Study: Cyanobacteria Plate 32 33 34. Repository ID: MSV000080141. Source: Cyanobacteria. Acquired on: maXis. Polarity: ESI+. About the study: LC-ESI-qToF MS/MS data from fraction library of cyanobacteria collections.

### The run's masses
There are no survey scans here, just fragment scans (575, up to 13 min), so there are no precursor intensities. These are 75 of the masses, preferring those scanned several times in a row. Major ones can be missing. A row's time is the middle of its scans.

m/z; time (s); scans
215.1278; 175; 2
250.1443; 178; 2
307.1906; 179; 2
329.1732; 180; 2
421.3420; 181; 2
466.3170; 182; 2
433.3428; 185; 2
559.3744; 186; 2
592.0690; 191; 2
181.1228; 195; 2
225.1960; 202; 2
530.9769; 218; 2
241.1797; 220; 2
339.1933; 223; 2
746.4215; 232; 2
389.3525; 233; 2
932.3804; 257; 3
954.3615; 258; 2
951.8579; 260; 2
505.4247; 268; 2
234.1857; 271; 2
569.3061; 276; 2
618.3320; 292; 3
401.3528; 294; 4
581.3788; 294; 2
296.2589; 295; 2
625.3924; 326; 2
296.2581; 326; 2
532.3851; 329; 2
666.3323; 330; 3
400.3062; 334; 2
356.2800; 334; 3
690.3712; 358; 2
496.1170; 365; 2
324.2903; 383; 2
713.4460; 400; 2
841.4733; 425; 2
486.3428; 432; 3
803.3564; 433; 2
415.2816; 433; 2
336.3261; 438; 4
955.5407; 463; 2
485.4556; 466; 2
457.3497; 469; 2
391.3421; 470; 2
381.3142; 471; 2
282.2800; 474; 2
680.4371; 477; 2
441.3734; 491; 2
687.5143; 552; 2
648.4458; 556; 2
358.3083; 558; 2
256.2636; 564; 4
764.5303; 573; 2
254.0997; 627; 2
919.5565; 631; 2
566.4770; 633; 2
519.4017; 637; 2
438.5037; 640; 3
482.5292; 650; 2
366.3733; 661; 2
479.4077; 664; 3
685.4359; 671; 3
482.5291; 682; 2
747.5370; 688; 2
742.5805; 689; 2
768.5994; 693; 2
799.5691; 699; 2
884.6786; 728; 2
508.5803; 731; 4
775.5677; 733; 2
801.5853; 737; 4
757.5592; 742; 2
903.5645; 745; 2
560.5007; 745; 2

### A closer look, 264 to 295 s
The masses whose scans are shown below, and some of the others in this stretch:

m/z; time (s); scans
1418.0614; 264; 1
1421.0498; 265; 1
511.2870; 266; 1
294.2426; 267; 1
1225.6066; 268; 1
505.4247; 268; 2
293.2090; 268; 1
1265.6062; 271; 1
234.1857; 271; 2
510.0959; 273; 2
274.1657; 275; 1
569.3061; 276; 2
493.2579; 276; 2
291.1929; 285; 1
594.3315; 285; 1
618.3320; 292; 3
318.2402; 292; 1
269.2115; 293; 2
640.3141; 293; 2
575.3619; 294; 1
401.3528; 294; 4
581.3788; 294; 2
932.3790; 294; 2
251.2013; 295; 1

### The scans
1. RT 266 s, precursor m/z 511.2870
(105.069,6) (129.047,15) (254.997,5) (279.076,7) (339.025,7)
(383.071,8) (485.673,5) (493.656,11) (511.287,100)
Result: Best ion formula, uncertain: C25H44NaO9+. This ion alone may not settle the call.

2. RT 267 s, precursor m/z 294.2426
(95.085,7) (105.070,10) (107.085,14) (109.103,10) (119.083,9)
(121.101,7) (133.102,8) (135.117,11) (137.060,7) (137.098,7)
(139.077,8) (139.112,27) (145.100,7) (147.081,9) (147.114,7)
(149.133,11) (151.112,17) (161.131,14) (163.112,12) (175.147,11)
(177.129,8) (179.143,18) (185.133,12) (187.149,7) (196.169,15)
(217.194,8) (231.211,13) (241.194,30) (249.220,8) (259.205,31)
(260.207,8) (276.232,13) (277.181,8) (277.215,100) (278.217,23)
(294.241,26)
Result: Ion formula C18H32NO2+; adduct and structure open.
Assigned peaks: 294.241 = C18H32NO2+ (precursor) | 277.215 = C18H29O2+ (NH3 lost) | 276.232 = C18H30NO+ (H2O lost) | 259.205 = C18H27O+ (H2O + NH3 lost) | 249.220 = C17H29O+ (CH3NO lost) | 241.194 = C18H25+ (2 H2O + NH3 lost) | 231.211 = C17H27+ (CH5NO2 lost) | 217.194 = C16H25+ (C2H7NO2 lost) | 196.169 = C12H22NO+ (C6H10O lost) | 179.143 = C12H19O+ (C6H13NO lost) | 175.147 = C13H19+ (C5H13NO2 lost) | 163.112 = C11H15O+ (C7H17NO lost) | 151.112 = C10H15O+ (C8H17NO lost) | 149.133 = C11H17+ (C7H15NO2 lost) | 147.081 = C10H11O+ | 145.100 = C11H13+ | 139.112 = C9H15O+ (C9H17NO lost) | 137.060 = C8H9O2+ (C10H23N lost) | 135.117 = C10H15+ (C8H17NO2 lost) | 133.102 = C10H13+ (C8H19NO2 lost) | 121.101 = C9H13+ (C9H19NO2 lost) | 107.085 = C8H11+ (C10H21NO2 lost) | 105.070 = C8H9+ (C10H23NO2 lost) | 95.085 = C7H11+ (C11H21NO2 lost)

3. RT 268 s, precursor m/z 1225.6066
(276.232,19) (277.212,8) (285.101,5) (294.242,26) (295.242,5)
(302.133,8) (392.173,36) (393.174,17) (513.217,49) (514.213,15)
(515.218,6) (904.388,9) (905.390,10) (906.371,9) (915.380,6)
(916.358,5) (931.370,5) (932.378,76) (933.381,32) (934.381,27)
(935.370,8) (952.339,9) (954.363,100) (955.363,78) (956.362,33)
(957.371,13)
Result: Best ion formula, uncertain: C63H85N8O17+.
Assigned peaks: 954.363 = C50H56N3O16+ | 295.242 = C22H31+ | 294.242 = C18H32NO2+ | 276.232 = C18H30NO+

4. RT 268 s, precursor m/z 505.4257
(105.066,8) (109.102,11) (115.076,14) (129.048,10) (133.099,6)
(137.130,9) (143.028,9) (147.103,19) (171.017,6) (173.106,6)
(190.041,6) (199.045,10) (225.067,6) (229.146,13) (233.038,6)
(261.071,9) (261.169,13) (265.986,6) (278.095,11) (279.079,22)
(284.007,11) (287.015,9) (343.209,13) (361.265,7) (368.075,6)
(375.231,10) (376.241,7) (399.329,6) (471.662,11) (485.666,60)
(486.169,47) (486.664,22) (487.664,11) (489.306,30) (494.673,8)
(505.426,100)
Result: Best ion formula, uncertain: C32H57O4+. This scan alone may not settle the call. Much of the strong signal is not assigned to this ion.

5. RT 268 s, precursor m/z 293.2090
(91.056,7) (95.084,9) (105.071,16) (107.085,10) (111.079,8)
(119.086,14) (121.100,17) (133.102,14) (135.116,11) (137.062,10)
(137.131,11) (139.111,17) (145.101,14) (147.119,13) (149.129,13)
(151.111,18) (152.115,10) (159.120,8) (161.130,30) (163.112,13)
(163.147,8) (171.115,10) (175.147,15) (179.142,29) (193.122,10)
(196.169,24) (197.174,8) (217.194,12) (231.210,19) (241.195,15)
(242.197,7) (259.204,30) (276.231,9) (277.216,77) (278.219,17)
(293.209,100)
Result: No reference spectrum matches. No formula scored well. Low-mass fragments fit 135.116 C10H15+, 121.100 C9H13+, 107.085 C8H11+.

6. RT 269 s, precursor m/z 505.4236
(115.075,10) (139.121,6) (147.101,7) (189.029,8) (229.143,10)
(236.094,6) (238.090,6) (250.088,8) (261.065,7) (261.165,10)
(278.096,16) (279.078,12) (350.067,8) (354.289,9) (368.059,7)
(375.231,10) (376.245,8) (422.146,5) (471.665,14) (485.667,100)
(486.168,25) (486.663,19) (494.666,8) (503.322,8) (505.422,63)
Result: Best ion formula, uncertain: C32H57O4+. This scan alone may not settle the call. Much of the strong signal is not assigned to this ion.

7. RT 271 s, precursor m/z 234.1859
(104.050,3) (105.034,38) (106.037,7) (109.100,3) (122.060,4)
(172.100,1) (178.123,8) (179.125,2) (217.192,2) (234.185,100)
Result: [M+H]+ of C15H23NO; best candidate, uncertain: N,N-dibutylbenzamide, CCCCN(CCCC)C(=O)c1ccccc1. Likely class: Benzene and substituted derivatives.
Assigned peaks: 234.185 = C15H24NO+ (precursor) | 178.123 = C11H16NO+ (C4H8 lost) | 122.060 = C7H8NO+ (C8H16 lost) | 109.100 = C8H13+ (C7H11NO lost) | 105.034 = C7H5O+ (C8H19N lost) | 104.050 = C7H6N+ (C8H18O lost)
Structure candidates for C15H23NO [M+H]+, most likely first: N,N-dibutylbenzamide, CCCCN(CCCC)C(=O)c1ccccc1, p=51% | not listed, p=49%

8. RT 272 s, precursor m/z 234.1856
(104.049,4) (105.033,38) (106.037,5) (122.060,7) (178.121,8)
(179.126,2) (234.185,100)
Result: [M+H]+ of C15H23NO; best candidate, uncertain: N,N-dibutylbenzamide, CCCCN(CCCC)C(=O)c1ccccc1. Likely class: Benzene and substituted derivatives.
Assigned peaks: 234.185 = C15H24NO+ (precursor) | 122.060 = C7H8NO+ (C8H16 lost) | 105.033 = C7H5O+ (C8H19N lost) | 104.049 = C7H6N+ (C8H18O lost)
Structure candidates for C15H23NO [M+H]+, most likely first: N,N-dibutylbenzamide, CCCCN(CCCC)C(=O)c1ccccc1, p=51% | not listed, p=49%

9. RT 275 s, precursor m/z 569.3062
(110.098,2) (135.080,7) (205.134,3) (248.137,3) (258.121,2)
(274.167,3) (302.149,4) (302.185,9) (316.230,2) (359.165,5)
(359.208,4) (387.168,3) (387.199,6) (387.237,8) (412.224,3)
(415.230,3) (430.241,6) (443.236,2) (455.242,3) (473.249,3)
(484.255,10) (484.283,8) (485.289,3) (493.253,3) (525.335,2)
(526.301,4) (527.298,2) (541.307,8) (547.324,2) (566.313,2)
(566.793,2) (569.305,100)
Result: Ion C27H42N6NaO6+, likely [M+Na]+ of C27H42N6O6; structure open. Likely class: Carboxylic acids and derivatives. This ion alone may not settle the call.
Assigned peaks: 569.305 = C27H42N6NaO6+ (precursor) | 541.307 = C26H42N6NaO5+ (CO lost) | 526.301 = C26H41N5NaO5+ (HNCO lost) | 443.236 = C20H32N6NaO4+ (C7H10O2 lost) | 430.241 = C20H33N5NaO4+ (C7H9NO2 lost) | 316.230 = C12H31N5NaO3+ | 258.121 = C12H17N3NaO2+ | 205.134 = C12H17N2O+ | 135.080 = C9H11O+

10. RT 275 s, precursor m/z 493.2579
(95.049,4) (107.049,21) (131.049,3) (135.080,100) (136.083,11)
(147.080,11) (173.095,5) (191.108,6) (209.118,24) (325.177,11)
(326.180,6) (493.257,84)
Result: Ion C30H37O6+, likely [M+H]+ of C30H36O6; structure open. Likely class: Benzene and substituted derivatives.
Assigned peaks: 493.257 = C30H37O6+ (precursor) | 209.118 = C12H17O3+ | 173.095 = C12H13O+ | 147.080 = C10H11O+ | 135.080 = C9H11O+ | 107.049 = C7H7O+ | 95.049 = C6H7O+
Structure candidates for C30H36O6 [M+H]+, most likely first: C=C(C)c1ccc(OCC(O)COc2ccc(C(C)(C)c3ccc(OCC(O)CO)cc3)cc2)cc1 (in silico), p=18% | not listed, p=82%

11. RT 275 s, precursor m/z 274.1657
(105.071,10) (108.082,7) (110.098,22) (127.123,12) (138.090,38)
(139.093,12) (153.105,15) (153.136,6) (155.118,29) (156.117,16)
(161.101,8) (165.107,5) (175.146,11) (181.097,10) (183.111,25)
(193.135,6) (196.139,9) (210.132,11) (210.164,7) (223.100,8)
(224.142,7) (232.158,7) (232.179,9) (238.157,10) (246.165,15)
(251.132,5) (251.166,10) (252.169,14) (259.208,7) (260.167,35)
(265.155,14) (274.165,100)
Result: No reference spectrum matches. No formula scored well. Low-mass fragments fit 155.118 C8H15N2O+, 127.123 C7H15N2+, 108.082 C7H10N+.

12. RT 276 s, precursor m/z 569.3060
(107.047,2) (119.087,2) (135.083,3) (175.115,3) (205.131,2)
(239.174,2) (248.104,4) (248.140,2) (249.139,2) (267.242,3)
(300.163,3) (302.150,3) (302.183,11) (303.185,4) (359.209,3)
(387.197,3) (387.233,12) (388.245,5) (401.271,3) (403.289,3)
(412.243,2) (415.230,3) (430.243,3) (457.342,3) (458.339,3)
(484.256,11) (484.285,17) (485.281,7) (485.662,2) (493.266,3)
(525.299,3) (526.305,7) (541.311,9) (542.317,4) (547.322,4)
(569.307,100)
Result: Ion C27H42N6NaO6+, likely [M+Na]+ of C27H42N6O6; structure open. Likely class: Carboxylic acids and derivatives. This ion alone may not settle the call.
Assigned peaks: 569.307 = C27H42N6NaO6+ (precursor) | 541.311 = C26H42N6NaO5+ (CO lost) | 485.281 = C23H38N6NaO4+ (C4H4O2 lost) | 458.339 = C25H42N6O2+• | 300.163 = C10H23N5NaO4+ | 249.139 = C17H17N2+ | 107.047 = C5H8NaO+

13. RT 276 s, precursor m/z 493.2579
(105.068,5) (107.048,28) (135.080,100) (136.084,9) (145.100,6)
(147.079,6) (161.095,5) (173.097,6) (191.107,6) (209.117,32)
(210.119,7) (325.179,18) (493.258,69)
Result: Ion C30H37O6+, likely [M+H]+ of C30H36O6; structure open. Likely class: Benzene and substituted derivatives.
Assigned peaks: 493.258 = C30H37O6+ (precursor) | 325.179 = C21H25O3+ (C9H12O3 lost) | 209.117 = C12H17O3+ | 191.107 = C12H15O2+ | 173.097 = C12H13O+ | 147.079 = C10H11O+ | 135.080 = C9H11O+ | 107.048 = C7H7O+
Structure candidates for C30H36O6 [M+H]+, most likely first: C=C(C)c1ccc(OCC(O)COc2ccc(C(C)(C)c3ccc(OCC(O)CO)cc3)cc2)cc1 (in silico), p=18% | not listed, p=82%

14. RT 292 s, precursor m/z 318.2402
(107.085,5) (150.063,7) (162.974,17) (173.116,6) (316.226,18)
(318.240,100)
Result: Ion formula C18H33NNaO2+; adduct and structure open. This ion alone may not settle the call.

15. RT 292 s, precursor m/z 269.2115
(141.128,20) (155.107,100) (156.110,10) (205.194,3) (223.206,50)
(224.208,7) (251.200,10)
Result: Ion formula C16H29O3+; adduct and structure open.
Assigned peaks: 251.200 = C16H27O2+ (H2O lost) | 223.206 = C15H27O+ (CH2O2 lost) | 155.107 = C9H15O2+ (C7H14O lost) | 141.128 = C9H17O+ (C7H12O2 lost)

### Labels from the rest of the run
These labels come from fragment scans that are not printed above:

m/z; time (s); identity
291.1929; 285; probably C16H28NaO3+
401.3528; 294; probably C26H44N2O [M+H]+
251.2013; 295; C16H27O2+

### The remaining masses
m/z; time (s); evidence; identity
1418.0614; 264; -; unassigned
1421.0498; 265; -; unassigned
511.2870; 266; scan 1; tentatively C25H44NaO9+
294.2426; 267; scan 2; C18H32NO2+
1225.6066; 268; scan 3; tentatively C63H85N8O17+
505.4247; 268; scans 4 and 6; tentatively C32H57O4+ (the spectrum may be mixed)
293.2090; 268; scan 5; unassigned
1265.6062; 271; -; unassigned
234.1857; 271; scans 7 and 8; tentatively N,N-dibutylbenzamide, C15H23NO [M+H]+, usually a lab contaminant
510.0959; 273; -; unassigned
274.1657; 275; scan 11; unassigned
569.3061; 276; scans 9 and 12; probably C27H42N6O6 [M+Na]+
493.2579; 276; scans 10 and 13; probably C30H36O6 [M+H]+
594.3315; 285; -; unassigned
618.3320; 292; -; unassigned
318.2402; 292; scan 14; probably C18H33NNaO2+
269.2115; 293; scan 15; C16H29O3+
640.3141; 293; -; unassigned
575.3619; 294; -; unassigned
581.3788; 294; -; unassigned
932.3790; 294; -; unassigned